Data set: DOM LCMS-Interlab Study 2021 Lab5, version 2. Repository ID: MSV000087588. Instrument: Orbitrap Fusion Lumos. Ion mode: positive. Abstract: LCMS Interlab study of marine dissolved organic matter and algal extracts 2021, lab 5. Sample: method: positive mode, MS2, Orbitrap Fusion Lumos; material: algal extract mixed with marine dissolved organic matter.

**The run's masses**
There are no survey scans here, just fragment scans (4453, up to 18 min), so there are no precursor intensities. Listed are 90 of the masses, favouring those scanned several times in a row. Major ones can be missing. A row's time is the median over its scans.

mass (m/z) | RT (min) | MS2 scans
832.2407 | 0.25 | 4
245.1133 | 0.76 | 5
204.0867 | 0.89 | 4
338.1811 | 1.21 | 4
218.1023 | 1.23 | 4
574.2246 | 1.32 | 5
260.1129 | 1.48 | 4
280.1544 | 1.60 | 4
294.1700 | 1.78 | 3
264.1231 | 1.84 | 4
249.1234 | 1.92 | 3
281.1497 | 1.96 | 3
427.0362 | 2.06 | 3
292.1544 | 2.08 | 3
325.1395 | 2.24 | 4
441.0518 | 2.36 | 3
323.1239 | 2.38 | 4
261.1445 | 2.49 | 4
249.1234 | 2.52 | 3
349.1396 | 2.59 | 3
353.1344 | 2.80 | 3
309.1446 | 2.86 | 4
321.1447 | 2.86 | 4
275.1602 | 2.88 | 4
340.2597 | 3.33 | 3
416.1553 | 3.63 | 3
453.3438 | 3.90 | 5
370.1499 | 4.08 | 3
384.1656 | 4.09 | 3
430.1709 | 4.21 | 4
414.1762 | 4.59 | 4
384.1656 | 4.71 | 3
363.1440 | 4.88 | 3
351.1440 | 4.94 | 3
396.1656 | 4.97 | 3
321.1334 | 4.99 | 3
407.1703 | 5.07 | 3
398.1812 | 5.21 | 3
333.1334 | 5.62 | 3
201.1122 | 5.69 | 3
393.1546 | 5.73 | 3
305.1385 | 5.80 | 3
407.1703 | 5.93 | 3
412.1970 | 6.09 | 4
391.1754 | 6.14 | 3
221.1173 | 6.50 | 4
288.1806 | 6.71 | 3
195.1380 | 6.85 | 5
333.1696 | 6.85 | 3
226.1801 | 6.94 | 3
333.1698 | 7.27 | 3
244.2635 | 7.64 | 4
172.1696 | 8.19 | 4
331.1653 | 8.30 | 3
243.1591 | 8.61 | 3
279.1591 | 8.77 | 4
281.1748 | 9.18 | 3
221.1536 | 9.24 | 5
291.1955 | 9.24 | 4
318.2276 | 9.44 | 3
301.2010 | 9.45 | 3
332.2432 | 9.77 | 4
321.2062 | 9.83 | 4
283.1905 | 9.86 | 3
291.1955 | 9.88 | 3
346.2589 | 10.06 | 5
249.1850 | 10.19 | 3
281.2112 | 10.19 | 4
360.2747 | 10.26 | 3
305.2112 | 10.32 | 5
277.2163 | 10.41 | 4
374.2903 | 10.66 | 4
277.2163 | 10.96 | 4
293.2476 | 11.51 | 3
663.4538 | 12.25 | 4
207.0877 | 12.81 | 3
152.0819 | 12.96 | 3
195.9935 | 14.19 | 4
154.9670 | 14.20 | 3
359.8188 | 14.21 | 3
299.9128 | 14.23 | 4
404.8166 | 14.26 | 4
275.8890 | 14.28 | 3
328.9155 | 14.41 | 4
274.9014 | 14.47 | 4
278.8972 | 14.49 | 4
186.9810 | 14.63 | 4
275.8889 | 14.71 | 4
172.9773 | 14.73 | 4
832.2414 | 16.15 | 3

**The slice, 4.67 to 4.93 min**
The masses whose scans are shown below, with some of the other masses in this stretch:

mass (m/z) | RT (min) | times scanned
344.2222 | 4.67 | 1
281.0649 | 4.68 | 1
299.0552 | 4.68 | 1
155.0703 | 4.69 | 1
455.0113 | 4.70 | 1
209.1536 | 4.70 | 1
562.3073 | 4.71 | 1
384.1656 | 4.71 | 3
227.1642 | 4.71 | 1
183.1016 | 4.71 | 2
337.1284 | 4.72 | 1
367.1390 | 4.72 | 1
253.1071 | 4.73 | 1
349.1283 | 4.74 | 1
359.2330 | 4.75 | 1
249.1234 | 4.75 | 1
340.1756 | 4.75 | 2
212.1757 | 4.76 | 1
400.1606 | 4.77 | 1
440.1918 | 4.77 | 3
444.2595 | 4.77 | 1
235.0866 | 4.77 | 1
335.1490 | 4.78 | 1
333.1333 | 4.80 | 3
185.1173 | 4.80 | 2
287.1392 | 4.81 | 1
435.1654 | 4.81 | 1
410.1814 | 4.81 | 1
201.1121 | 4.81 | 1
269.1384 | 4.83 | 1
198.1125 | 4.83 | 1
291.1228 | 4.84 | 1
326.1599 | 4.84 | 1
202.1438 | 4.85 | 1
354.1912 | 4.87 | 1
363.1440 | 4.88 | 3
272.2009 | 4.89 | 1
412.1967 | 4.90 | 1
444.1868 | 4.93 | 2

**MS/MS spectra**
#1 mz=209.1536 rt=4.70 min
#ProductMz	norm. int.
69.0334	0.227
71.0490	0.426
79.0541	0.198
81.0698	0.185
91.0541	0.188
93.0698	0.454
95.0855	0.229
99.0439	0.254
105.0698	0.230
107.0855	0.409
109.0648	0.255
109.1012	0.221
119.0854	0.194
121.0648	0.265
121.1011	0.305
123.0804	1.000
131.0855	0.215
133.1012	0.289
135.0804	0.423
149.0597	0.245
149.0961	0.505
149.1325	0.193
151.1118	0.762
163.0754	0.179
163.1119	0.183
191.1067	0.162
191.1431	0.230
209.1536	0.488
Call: Ion formula C13H21O2+; adduct and structure open.

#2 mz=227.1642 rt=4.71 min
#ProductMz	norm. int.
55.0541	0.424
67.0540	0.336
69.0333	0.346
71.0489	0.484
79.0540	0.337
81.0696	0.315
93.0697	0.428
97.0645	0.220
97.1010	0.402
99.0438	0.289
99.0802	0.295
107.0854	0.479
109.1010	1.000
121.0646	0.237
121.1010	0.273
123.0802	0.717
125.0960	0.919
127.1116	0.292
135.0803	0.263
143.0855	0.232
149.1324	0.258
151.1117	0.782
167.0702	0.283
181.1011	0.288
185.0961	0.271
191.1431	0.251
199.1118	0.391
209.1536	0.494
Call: Assigned product ions: 209.1536 C13H21O2+, 151.1117 C10H15O+, 125.0960 C8H13O+, 123.0802 C8H11O+, 109.1010 C8H13+, 71.0489 C4H7O+. Ion formula C13H23O3+; adduct and structure open.

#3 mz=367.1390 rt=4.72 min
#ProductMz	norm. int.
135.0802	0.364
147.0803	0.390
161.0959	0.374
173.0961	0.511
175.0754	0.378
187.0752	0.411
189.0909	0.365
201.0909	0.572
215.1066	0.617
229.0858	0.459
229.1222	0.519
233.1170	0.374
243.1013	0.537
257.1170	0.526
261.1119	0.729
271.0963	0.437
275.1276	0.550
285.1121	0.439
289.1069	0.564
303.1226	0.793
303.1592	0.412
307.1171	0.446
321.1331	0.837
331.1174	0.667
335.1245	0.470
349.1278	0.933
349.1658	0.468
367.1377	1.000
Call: Peaks explained: 349.1278 C18H21O7+, 331.1174 C18H19O6+, 321.1331 C17H21O6+, 303.1226 C17H19O5+, 261.1119 C15H17O4+, 215.1066 C14H15O2+. Ion formula C18H23O8+; adduct and structure open.

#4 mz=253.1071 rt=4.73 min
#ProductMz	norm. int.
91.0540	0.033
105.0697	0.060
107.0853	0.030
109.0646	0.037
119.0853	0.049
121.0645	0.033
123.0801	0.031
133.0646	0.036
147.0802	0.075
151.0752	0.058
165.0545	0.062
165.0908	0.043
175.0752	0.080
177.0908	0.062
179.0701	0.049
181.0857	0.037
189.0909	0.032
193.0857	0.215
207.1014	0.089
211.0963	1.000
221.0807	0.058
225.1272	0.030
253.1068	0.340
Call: Ion formula C13H17O5+; adduct and structure open. May be an in-source fragment.

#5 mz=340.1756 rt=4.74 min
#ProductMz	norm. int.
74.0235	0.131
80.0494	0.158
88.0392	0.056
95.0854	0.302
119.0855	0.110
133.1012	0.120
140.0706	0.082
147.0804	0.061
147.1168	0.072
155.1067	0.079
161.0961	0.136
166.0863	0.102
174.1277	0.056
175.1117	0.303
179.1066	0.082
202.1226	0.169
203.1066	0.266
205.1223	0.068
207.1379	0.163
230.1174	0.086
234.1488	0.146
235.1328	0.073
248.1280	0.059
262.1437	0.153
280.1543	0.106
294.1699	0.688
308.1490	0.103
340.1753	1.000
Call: Assigned product ions: 294.1699 C16H24NO4+, 207.1379 C13H19O2+, 203.1066 C13H15O2+, 202.1226 C13H16NO+, 175.1117 C12H15O+, 95.0854 C7H11+. C17H26NO6+; most likely C17H25NO6 as [M+H]+. No structure assigned.

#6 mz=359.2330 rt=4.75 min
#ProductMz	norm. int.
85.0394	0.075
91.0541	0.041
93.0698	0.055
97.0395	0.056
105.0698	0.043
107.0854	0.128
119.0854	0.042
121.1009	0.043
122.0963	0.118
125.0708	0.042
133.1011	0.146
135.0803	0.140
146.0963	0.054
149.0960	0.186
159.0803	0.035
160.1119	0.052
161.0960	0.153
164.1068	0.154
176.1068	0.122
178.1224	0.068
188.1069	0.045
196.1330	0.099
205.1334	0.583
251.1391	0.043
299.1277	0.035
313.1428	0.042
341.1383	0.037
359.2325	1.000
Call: Peaks explained: 205.1334 C12H17N2O+, 149.0960 C10H13O+. Ion formula C21H31N2O3+; adduct and structure open.

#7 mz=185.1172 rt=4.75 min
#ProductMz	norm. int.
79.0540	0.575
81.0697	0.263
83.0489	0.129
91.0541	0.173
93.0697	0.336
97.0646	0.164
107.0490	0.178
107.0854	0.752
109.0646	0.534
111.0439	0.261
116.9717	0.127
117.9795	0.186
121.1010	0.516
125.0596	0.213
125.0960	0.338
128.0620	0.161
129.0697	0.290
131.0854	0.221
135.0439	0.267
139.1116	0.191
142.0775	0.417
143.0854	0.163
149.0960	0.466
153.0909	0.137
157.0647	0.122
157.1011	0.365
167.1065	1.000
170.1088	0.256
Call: Assigned product ions: 167.1065 C10H15O2+, 149.0960 C10H13O+, 121.1010 C9H13+, 109.0646 C7H9O+, 107.0854 C8H11+, 79.0540 C6H7+. Ion formula C10H17O3+; adduct and structure open.

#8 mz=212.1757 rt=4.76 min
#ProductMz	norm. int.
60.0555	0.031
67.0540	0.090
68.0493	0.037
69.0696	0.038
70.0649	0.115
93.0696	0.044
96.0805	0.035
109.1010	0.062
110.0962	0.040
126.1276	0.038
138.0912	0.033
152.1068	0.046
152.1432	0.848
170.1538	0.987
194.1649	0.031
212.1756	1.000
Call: Peaks explained: 170.1538 C10H20NO+, 152.1432 C10H18N+, 70.0649 C4H8N+, 67.0540 C5H7+. C11H22N3O+; most likely C11H21N3O as [M+H]+. No structure assigned.

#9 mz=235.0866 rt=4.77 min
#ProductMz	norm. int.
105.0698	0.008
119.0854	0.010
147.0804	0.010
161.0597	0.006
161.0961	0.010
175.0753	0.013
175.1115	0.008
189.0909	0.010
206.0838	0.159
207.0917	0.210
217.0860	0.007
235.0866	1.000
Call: C15H11N2O+; most likely C15H10N2O as [M+H]+. No structure assigned.

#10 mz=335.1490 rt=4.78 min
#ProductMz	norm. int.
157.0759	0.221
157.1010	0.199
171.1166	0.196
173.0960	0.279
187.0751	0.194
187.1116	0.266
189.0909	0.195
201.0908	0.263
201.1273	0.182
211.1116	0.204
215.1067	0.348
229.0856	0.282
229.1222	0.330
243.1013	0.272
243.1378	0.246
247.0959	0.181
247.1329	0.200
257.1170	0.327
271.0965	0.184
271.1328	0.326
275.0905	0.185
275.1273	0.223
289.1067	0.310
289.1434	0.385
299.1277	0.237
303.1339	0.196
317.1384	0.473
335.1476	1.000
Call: Fragment formulas: 317.1384 C18H21O5+, 289.1434 C17H21O4+, 215.1067 C14H15O2+. Ion formula C18H23O6+; adduct and structure open.

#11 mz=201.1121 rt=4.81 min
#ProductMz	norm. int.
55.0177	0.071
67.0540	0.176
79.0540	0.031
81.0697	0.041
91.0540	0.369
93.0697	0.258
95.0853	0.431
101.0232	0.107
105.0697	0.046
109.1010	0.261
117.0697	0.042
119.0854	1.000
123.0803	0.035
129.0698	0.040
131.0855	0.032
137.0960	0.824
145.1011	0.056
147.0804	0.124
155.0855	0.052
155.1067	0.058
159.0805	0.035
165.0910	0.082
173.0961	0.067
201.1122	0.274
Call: Peaks explained: 137.0960 C9H13O+, 119.0854 C9H11+, 95.0853 C7H11+, 91.0540 C7H7+. Level 3: related to the [M+H]+ ion of Azelaic acid, O=C(O)CCCCCCCC(=O)O, with +C (+12.0000 Da). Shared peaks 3, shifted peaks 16. That gives C10H16O4 ([M+H]+). The link is tentative.

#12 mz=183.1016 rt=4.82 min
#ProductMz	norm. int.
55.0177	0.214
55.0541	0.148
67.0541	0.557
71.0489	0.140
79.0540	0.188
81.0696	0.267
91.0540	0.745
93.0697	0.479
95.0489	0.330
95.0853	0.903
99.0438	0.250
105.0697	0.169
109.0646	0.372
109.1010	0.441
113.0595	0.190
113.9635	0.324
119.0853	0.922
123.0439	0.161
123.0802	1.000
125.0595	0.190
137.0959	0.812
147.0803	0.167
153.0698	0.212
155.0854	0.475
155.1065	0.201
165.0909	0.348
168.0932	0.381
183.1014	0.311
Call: Fragment formulas: 123.0802 C8H11O+, 119.0853 C9H11+, 95.0853 C7H11+. Ion formula C10H15O3+; adduct and structure open.

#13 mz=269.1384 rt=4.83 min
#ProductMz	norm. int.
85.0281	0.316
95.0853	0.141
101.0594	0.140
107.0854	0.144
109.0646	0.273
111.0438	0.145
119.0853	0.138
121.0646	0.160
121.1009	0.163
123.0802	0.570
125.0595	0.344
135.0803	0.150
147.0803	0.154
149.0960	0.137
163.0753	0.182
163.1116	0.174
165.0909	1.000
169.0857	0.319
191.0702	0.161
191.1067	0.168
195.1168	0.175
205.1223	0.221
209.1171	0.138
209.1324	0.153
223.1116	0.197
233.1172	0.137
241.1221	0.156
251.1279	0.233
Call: Assigned ions: 169.0857 C9H13O3+, 165.0909 C10H13O2+, 125.0595 C7H9O2+, 123.0802 C8H11O+, 109.0646 C7H9O+, 85.0281 C4H5O2+. Ion formula C14H21O5+; adduct and structure open.

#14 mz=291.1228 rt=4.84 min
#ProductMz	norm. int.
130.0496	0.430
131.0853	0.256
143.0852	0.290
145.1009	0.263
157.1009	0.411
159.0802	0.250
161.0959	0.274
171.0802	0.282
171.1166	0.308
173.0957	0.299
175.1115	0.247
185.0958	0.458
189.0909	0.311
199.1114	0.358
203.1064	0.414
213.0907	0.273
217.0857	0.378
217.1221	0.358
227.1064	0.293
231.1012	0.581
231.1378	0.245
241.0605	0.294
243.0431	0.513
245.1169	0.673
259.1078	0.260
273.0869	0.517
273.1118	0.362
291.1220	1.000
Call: Fragment formulas: 245.1169 C15H17O3+, 231.1012 C14H15O3+, 185.0958 C13H13O+. Ion formula C16H19O5+; adduct and structure open.

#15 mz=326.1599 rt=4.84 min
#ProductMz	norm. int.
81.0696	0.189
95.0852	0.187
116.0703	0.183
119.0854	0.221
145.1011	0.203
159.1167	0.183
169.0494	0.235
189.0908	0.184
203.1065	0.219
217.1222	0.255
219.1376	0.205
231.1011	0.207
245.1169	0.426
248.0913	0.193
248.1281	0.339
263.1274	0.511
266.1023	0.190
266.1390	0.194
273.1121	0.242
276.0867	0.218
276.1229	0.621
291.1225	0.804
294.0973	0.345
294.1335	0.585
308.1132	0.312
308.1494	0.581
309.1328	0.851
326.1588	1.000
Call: Peaks explained: 309.1328 C16H21O6+, 294.1335 C15H20NO5+, 291.1225 C16H19O5+, 276.1229 C15H18NO4+. Ion formula C16H24NO6+; adduct and structure open.

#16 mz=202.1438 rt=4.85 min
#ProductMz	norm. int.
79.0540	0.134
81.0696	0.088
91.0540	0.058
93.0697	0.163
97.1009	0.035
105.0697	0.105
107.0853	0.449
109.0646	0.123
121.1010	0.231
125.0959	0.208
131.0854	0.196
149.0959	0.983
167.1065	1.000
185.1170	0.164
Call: Fragment formulas: 167.1065 C10H15O2+, 149.0959 C10H13O+, 131.0854 C10H11+, 125.0959 C8H13O+, 121.1010 C9H13+, 107.0853 C8H11+. C10H20NO3+; most likely C10H16O3 as [M+NH4]+. No structure assigned.
Structure candidates for C10H16O3 [M+NH4]+, most likely first: CC(=O)CCCCC1CCC(=O)O1 (in silico) 17%; CC(=O)CCC1CC(=O)OC1(C)C 3%; 6,6-dimethyl-5-(2-oxopropyl)oxan-2-one, CC(=O)CC1CCC(=O)OC1(C)C 3%; not listed 77%

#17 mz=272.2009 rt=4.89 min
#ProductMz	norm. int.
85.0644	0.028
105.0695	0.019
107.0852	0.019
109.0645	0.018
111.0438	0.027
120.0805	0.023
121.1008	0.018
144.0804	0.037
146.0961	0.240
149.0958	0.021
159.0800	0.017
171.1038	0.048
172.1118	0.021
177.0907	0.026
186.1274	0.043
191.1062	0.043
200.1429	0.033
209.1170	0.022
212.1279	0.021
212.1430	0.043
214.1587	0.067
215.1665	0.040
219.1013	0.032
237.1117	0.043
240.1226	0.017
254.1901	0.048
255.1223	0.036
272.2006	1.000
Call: Assigned product ions: 254.1901 C18H24N+, 214.1587 C15H20N+, 212.1430 C15H18N+, 186.1274 C13H16N+, 146.0961 C10H12N+, 144.0804 C10H10N+. Ion formula C18H26NO+; adduct and structure open.

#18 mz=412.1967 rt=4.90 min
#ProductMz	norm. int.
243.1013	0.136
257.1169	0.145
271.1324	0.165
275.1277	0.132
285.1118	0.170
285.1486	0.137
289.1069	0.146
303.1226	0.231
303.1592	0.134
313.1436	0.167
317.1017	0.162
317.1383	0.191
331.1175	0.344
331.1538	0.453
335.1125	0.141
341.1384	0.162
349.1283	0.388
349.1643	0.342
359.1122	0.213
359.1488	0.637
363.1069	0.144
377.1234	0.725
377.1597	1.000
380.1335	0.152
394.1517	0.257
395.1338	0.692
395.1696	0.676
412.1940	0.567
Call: Peaks explained: 395.1696 C20H27O8+, 377.1597 C20H25O7+, 359.1488 C20H23O6+, 349.1283 C18H21O7+, 331.1538 C19H23O5+, 331.1175 C18H19O6+. C20H30NO8+; most likely C20H26O8 as [M+NH4]+. No structure assigned.

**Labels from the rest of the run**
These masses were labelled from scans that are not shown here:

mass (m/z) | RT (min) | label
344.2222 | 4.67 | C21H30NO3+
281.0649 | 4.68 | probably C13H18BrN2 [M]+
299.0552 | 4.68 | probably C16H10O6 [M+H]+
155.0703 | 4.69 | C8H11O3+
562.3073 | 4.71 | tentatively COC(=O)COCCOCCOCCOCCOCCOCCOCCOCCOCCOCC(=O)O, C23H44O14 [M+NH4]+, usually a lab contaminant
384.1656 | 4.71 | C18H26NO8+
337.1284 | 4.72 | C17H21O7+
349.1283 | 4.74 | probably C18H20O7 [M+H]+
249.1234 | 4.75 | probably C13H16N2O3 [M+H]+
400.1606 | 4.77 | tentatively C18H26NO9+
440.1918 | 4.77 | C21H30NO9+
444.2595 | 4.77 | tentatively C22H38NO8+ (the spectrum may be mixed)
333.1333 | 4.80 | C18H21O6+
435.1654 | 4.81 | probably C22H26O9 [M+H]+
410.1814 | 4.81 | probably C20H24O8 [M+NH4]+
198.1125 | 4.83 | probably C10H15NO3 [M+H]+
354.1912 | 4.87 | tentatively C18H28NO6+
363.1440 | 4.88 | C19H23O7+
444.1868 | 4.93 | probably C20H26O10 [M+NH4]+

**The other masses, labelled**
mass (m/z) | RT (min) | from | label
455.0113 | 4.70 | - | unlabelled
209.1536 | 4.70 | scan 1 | C13H21O2+
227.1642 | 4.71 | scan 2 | C13H23O3+
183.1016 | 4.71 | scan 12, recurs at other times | C10H15O3+ (perhaps background, or a peak's tail)
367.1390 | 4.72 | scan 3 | C18H23O8+
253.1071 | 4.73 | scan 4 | C13H17O5+
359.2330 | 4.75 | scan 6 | C21H31N2O3+
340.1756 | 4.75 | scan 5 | probably C17H25NO6 [M+H]+
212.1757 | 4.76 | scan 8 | probably C11H21N3O [M+H]+
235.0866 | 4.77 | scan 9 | probably C15H10N2O [M+H]+
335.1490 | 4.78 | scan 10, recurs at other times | C18H23O6+ (perhaps background, or a peak's tail)
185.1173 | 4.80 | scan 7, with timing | probably [M+H]+ of the molecule that gives 202.1438 (C10H16O3)
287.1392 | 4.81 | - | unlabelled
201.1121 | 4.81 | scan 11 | probably C10H16O4 [M+H]+
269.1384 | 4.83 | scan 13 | C14H21O5+
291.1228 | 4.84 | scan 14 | C16H19O5+
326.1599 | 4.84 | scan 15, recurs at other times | C16H24NO6+ (perhaps background, or a peak's tail)
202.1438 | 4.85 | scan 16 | probably C10H16O3 [M+NH4]+
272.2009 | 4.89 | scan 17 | C18H26NO+
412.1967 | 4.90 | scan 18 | probably C20H26O8 [M+NH4]+

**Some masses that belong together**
- At 4.85 min, 2 masses probably come from one molecule, C10H16O3: 202.1438 [M+NH4]+ and 185.1173 [M+H]+.